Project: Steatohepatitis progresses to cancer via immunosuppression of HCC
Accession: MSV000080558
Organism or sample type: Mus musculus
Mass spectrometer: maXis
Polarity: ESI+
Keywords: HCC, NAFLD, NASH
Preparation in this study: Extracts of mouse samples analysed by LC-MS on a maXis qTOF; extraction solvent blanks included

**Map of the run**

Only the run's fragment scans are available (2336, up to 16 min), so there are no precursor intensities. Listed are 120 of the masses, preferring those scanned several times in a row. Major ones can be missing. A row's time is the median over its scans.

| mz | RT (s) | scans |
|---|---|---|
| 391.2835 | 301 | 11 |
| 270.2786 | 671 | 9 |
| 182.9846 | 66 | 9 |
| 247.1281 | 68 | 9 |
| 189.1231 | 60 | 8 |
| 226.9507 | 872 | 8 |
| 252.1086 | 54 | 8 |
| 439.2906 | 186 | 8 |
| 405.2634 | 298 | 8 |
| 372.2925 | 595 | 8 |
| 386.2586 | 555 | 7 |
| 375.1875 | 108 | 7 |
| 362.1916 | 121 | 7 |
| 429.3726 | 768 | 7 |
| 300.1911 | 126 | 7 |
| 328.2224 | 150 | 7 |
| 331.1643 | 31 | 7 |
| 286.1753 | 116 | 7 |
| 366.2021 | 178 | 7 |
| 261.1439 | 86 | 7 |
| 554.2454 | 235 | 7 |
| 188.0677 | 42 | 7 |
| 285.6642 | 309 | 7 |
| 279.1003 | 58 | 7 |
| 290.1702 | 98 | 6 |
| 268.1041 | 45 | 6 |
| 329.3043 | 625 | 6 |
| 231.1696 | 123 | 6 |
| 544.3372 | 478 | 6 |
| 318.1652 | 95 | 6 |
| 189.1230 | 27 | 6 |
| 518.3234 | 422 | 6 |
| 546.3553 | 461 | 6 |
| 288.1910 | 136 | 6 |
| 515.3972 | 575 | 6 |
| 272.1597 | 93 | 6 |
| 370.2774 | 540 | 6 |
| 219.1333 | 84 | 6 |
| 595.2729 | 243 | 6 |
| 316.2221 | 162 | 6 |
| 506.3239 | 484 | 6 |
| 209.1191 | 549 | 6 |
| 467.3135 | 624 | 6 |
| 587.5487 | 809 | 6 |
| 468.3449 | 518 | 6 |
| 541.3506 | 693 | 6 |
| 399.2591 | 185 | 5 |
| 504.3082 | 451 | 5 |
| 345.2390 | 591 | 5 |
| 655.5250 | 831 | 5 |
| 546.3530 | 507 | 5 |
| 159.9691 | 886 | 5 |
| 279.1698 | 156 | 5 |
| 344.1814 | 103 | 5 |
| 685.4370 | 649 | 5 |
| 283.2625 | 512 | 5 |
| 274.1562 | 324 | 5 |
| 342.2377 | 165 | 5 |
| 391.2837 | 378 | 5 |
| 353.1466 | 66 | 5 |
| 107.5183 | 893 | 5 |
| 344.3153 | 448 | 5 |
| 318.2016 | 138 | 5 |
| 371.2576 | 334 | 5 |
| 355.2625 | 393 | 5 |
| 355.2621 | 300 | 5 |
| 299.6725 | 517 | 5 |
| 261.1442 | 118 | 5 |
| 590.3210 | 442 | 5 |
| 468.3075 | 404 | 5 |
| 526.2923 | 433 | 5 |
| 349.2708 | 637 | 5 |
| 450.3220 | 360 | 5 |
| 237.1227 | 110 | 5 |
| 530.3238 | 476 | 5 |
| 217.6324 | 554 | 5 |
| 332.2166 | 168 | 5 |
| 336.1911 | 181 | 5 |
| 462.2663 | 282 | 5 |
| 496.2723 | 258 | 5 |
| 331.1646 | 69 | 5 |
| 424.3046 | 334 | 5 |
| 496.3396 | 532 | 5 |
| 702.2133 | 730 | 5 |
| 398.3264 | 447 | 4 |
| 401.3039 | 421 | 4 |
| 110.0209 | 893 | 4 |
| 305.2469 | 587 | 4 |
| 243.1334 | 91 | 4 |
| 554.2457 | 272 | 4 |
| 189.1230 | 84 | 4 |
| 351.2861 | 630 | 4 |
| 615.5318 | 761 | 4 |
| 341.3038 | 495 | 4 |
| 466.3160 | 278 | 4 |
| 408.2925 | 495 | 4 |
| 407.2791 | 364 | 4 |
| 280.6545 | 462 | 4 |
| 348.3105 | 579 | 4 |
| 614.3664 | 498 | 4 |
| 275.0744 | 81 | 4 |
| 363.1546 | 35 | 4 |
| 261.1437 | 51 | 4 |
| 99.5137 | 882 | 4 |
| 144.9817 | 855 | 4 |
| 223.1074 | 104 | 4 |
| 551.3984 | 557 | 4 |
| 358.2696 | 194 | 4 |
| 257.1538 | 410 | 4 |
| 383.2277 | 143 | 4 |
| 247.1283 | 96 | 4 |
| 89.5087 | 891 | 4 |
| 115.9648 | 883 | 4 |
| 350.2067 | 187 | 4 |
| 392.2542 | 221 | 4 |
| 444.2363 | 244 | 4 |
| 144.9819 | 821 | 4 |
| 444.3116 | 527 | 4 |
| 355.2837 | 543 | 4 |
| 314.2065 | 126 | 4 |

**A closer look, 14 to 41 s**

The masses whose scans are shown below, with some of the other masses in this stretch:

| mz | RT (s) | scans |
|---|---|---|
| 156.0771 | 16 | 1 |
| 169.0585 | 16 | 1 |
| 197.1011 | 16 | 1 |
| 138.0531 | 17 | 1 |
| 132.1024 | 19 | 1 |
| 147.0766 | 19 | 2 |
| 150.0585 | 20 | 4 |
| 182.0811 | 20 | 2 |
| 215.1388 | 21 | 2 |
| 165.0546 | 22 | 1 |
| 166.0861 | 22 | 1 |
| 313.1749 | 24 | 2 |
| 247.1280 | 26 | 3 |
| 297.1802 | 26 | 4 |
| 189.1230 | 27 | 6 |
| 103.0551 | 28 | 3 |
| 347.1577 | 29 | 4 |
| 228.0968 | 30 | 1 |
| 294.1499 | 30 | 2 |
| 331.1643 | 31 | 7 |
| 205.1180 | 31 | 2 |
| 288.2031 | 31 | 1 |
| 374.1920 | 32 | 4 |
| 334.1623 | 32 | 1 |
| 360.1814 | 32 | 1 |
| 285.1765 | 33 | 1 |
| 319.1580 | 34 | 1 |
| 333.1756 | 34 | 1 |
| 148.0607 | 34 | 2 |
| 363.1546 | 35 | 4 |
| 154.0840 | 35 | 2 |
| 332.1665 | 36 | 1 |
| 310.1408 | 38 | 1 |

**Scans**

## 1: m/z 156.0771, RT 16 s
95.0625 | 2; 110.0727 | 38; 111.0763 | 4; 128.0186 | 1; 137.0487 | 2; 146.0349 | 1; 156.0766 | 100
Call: Ion formula probably C6H10N3O2+. A better scan would help confirm this.

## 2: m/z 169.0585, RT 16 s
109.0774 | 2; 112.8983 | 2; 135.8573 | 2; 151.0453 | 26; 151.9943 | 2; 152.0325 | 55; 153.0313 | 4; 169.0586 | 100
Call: Likely Glutamine, NC(=O)CCC(N)C(=O)O (C5H10N2O3, [M+Na]+). Likely class: Carboxylic acids and derivatives.
Structure candidates for C5H10N2O3 [M+Na]+, most likely first: Glutamine, NC(=O)CCC(N)C(=O)O, p=76%; other, p=24%
Assigned peaks: 169.0586 precursor; 152.0325 C5H7NNaO3+ (loss of NH3)

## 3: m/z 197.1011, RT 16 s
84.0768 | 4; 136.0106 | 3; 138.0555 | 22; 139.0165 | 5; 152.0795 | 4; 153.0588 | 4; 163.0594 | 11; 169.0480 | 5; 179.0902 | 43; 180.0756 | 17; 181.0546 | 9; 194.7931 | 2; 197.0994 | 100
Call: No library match. No confident formula. Mass differences fit NH3 to 180.0756, H2O to 179.0902.

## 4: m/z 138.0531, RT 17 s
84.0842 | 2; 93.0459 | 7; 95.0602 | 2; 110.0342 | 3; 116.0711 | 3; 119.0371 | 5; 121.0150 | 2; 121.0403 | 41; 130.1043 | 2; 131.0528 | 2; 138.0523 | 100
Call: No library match. No confident formula. Fragments with one fitting formula: 110.0342 C4H4N3O+.

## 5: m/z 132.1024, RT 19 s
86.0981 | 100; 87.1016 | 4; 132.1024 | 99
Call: Ion formula probably C6H14NO2+. A better scan would help confirm this.

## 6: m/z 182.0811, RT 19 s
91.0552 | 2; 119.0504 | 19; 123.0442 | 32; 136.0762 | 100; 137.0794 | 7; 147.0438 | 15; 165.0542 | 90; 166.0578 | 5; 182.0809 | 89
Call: [M+H]+, C9H11NO3, NC(Cc1ccc(O)cc1)C(=O)O, Tyrosine [level 2]. (Organic acids and derivatives > Carboxylic acids and derivatives).
Assigned peaks: 182.0809 precursor; 165.0542 C9H9O3+ (loss of NH3); 147.0438 C9H7O2+ (loss of H2O + NH3); 136.0762 C8H10NO+ (loss of CH2O2); 123.0442 C7H7O2+ (loss of C2H5NO); 91.0552 C7H7+ (loss of C2H5NO3)

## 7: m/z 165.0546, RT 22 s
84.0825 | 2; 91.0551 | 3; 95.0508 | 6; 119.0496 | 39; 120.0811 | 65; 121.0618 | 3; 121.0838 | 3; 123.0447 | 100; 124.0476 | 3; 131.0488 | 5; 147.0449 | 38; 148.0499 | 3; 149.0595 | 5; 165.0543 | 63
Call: Appears at about the same time as scan 6, and together they fit one molecule, C9H11NO3, as [M+H]+ there and [M+H-NH3]+ here. From this scan alone: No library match. No confident formula. Mass differences fit H2O to 147.0449, C2H2O to 123.0447, CH2O2 to 119.0496. Fragments with one fitting formula: 123.0447 C7H7O2+.

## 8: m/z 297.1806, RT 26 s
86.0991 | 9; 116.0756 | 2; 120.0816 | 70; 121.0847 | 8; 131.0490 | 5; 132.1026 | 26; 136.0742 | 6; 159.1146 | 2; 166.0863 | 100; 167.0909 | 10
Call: The ion is C15H25N2O4+. Likely class: Carboxylic acids and derivatives.
Assigned peaks: 166.0863 C9H12NO2+; 132.1026 C6H14NO2+; 131.0490 C9H7O+; 120.0816 C8H10N+

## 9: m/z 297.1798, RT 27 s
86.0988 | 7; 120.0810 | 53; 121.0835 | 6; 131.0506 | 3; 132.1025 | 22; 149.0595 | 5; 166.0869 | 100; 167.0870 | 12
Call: The ion is C15H25N2O4+. Likely class: Carboxylic acids and derivatives.
Assigned peaks: 166.0869 C9H12NO2+; 149.0595 C9H9O2+; 132.1025 C6H14NO2+; 120.0810 C8H10N+

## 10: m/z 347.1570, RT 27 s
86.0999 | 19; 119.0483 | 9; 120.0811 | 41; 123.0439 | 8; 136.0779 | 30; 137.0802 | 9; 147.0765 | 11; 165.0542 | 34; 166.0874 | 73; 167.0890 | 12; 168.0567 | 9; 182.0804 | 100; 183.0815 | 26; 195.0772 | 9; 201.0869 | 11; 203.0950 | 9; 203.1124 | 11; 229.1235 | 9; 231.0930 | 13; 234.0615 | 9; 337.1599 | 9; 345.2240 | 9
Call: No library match. No confident formula. Fragments with one fitting formula: 147.0765 C5H11N2O3+, 120.0811 C8H10N+.

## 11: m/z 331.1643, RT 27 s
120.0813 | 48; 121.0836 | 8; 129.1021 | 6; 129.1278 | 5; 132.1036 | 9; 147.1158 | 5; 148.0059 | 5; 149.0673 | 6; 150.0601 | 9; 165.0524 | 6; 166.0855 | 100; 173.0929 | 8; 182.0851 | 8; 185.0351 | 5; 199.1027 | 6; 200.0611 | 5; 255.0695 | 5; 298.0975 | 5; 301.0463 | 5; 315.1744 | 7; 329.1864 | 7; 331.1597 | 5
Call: The ion is C18H23N2O4+.
Assigned peaks: 173.0929 C7H13N2O3+; 166.0855 C9H12NO2+; 129.1278 C8H17O+; 129.1021 C6H13N2O+; 120.0813 C8H10N+

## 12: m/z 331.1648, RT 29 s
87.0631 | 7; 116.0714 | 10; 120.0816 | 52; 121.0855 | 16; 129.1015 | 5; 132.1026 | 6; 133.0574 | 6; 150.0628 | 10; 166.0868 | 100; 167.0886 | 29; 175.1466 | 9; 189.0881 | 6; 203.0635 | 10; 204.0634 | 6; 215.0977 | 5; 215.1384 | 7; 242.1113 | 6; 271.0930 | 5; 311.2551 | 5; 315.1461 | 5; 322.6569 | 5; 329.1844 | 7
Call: The ion is C18H23N2O4+. Likely class: Carboxylic acids and derivatives.
Assigned peaks: 215.1384 C10H19N2O3+; 189.0881 C7H13N2O4+; 166.0868 C9H12NO2+; 132.1026 C6H14NO2+; 129.1015 C6H13N2O+; 120.0816 C8H10N+; 116.0714 C5H10NO2+

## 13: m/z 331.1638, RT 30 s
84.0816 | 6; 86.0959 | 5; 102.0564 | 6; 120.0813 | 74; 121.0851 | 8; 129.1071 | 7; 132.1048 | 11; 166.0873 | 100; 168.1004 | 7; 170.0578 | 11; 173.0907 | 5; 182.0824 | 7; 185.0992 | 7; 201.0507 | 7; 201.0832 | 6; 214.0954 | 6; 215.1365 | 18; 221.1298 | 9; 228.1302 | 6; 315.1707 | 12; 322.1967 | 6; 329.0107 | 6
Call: The ion is C18H23N2O4+. Likely class: Carboxylic acids and derivatives.
Assigned peaks: 170.0578 C8H10O4+•; 166.0873 C9H12NO2+; 120.0813 C8H10N+; 86.0959 C5H12N+; 84.0816 C5H10N+

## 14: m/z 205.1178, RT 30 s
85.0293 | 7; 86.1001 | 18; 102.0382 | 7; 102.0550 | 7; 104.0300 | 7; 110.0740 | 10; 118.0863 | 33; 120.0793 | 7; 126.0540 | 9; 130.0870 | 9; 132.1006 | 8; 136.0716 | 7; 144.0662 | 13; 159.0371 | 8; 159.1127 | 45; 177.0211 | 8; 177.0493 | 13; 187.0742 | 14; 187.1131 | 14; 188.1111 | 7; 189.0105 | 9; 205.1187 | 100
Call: C8H17N2O4+; most likely C8H16N2O4 as [M+H]+. No structure assigned.

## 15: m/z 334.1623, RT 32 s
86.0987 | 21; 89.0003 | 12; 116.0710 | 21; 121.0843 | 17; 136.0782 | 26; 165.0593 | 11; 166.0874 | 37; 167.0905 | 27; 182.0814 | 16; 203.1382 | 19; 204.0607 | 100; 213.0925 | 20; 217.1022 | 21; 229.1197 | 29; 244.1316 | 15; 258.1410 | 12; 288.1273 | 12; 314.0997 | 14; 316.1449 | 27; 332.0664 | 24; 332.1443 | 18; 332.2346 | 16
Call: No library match. No confident formula. Fragments with one fitting formula: 116.0710 C5H10NO2+.

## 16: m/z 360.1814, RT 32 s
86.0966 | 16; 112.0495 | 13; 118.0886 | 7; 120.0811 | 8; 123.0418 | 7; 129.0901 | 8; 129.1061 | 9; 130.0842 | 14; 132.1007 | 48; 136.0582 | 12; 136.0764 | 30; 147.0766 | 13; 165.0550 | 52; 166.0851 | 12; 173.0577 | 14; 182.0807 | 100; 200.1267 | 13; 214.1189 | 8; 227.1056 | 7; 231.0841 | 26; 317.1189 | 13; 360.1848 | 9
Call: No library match. No confident formula. Fragments with one fitting formula: 147.0766 C5H11N2O3+, 136.0764 C8H10NO+, 120.0811 C8H10N+, 86.0966 C5H12N+.

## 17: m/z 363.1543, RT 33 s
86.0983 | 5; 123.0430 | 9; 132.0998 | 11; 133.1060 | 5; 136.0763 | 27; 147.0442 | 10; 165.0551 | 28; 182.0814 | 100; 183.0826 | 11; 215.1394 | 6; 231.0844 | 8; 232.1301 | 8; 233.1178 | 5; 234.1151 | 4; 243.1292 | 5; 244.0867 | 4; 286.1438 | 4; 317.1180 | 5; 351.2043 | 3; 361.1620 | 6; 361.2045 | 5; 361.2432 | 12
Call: The ion is C18H23N2O6+. Likely class: Carboxylic acids and derivatives.
Assigned peaks: 233.1178 C14H17O3+; 215.1394 C10H19N2O3+; 182.0814 C9H12NO3+; 165.0551 C9H9O3+; 147.0442 C9H7O2+; 136.0763 C8H10NO+

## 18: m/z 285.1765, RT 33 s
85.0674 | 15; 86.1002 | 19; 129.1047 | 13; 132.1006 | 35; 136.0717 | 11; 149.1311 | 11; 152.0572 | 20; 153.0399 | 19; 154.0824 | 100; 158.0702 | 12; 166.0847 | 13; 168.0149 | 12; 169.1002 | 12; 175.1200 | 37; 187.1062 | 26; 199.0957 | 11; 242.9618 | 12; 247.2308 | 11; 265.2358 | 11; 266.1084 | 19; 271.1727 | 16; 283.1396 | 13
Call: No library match. No confident formula.

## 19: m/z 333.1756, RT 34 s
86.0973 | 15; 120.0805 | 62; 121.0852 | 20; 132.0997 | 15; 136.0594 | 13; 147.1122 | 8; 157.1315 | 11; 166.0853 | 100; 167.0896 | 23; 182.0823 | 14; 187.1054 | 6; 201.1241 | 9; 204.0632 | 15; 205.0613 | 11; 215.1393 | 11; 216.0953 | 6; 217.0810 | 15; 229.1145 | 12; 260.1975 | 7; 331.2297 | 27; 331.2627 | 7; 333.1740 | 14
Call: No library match. No confident formula. Fragments with one fitting formula: 147.1122 C6H15N2O2+, 120.0805 C8H10N+.

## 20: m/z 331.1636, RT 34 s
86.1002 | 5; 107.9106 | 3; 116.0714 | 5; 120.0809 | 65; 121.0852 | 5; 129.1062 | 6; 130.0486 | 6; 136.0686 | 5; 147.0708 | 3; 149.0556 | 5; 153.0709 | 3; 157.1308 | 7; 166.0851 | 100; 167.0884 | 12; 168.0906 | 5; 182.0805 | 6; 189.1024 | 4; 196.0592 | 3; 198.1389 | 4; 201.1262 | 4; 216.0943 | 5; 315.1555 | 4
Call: The ion is C18H23N2O4+. A better scan would help confirm this.

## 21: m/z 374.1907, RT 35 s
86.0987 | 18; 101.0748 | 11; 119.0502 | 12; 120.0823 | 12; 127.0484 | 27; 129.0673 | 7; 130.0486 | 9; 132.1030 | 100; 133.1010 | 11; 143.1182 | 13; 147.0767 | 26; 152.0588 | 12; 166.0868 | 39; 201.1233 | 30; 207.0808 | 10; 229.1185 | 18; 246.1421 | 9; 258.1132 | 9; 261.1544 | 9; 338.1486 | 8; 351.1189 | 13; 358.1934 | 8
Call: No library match. No confident formula. Fragments with one fitting formula: 166.0868 C9H12NO2+, 147.0767 C5H11N2O3+, 143.1182 C7H15N2O+, 133.1010 C10H13+.

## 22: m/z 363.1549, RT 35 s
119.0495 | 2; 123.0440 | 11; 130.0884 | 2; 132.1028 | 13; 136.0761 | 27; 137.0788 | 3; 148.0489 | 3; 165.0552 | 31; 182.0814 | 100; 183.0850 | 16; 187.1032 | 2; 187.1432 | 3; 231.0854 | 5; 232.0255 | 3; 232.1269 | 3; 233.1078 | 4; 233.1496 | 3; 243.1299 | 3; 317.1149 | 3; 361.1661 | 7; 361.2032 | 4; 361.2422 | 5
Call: The ion is C18H23N2O6+. Likely class: Carboxylic acids and derivatives.
Assigned peaks: 231.0854 C10H15O6+; 182.0814 C9H12NO3+; 165.0552 C9H9O3+; 136.0761 C8H10NO+; 132.1028 C6H14NO2+; 123.0440 C7H7O2+

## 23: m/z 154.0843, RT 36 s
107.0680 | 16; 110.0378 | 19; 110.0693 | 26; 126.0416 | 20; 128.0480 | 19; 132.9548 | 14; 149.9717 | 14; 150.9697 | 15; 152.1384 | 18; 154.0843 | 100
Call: Ion formula probably C6H13NNaO2+. A better scan would help confirm this.

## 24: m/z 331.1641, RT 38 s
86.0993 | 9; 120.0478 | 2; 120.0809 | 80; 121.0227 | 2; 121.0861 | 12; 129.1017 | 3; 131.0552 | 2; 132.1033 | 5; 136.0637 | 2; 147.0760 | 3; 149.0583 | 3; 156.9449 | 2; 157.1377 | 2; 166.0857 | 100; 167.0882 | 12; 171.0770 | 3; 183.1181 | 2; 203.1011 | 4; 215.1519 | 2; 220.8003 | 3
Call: The ion is C18H23N2O4+. Likely class: Carboxylic acids and derivatives.
Assigned peaks: 166.0857 C9H12NO2+; 120.0809 C8H10N+

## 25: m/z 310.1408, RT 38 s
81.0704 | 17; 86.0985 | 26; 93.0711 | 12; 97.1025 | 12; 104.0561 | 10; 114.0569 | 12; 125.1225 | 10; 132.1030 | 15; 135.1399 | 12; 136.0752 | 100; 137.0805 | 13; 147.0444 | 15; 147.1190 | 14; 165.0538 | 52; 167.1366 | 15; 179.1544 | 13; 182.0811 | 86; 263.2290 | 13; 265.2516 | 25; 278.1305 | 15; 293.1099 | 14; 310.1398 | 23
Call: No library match. No confident formula. Fragments with one fitting formula: 81.0704 C6H9+.

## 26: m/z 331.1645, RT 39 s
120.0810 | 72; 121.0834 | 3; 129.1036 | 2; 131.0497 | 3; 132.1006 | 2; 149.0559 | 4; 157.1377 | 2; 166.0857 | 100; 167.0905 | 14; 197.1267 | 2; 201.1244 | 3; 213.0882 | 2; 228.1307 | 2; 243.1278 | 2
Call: The ion is C18H23N2O4+. Likely class: Carboxylic acids and derivatives.
Assigned peaks: 166.0857 C9H12NO2+; 149.0559 C4H9N2O4+; 120.0810 C8H10N+

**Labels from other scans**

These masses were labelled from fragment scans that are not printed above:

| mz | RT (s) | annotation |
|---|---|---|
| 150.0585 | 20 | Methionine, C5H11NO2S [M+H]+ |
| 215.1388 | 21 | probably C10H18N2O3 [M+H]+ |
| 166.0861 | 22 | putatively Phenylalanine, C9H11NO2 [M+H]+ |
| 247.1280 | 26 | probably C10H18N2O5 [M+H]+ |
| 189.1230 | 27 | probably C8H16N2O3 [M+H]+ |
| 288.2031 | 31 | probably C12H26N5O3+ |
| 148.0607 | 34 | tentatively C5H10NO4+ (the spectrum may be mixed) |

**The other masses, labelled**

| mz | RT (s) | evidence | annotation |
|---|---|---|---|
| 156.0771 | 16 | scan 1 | tentatively C6H10N3O2+ |
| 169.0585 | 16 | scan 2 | likely Glutamine, C5H10N2O3 [M+Na]+ |
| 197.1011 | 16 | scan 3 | unknown |
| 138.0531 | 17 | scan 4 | unknown |
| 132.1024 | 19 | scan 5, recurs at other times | tentatively C6H14NO2+ (perhaps background, or a peak's tail) |
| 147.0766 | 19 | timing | probably [M+H]+ of the molecule that gives 169.0585 (likely Glutamine) |
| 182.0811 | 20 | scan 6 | putatively Tyrosine, C9H11NO3 [M+H]+ |
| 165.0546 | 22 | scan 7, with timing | probably [M+H-NH3]+ of the molecule that gives 182.0811 (putatively Tyrosine) |
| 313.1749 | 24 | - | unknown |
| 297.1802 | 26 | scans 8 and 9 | C15H25N2O4+ |
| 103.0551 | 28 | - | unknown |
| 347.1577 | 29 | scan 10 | unknown |
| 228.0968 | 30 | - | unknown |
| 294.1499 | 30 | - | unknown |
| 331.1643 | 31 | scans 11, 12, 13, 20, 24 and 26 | C18H23N2O4+ |
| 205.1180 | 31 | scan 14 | probably C8H16N2O4 [M+H]+ |
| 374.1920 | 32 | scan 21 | unknown |
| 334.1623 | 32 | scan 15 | unknown |
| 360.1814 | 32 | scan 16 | unknown |
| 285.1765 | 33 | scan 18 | unknown |
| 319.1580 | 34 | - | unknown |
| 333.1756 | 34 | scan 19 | unknown |
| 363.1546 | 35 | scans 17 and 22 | C18H23N2O6+ |
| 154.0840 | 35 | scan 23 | tentatively C6H13NNaO2+ |
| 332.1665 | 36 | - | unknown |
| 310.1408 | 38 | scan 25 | unknown |

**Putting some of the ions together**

- At 16 s, 2 masses probably come from one molecule, likely Glutamine (C5H10N2O3): 169.0585 [M+Na]+ and 147.0766 [M+H]+.
- At 20 s, 2 masses probably come from one molecule, putatively Tyrosine (C9H11NO3): 182.0811 [M+H]+ and 165.0546 [M+H-NH3]+.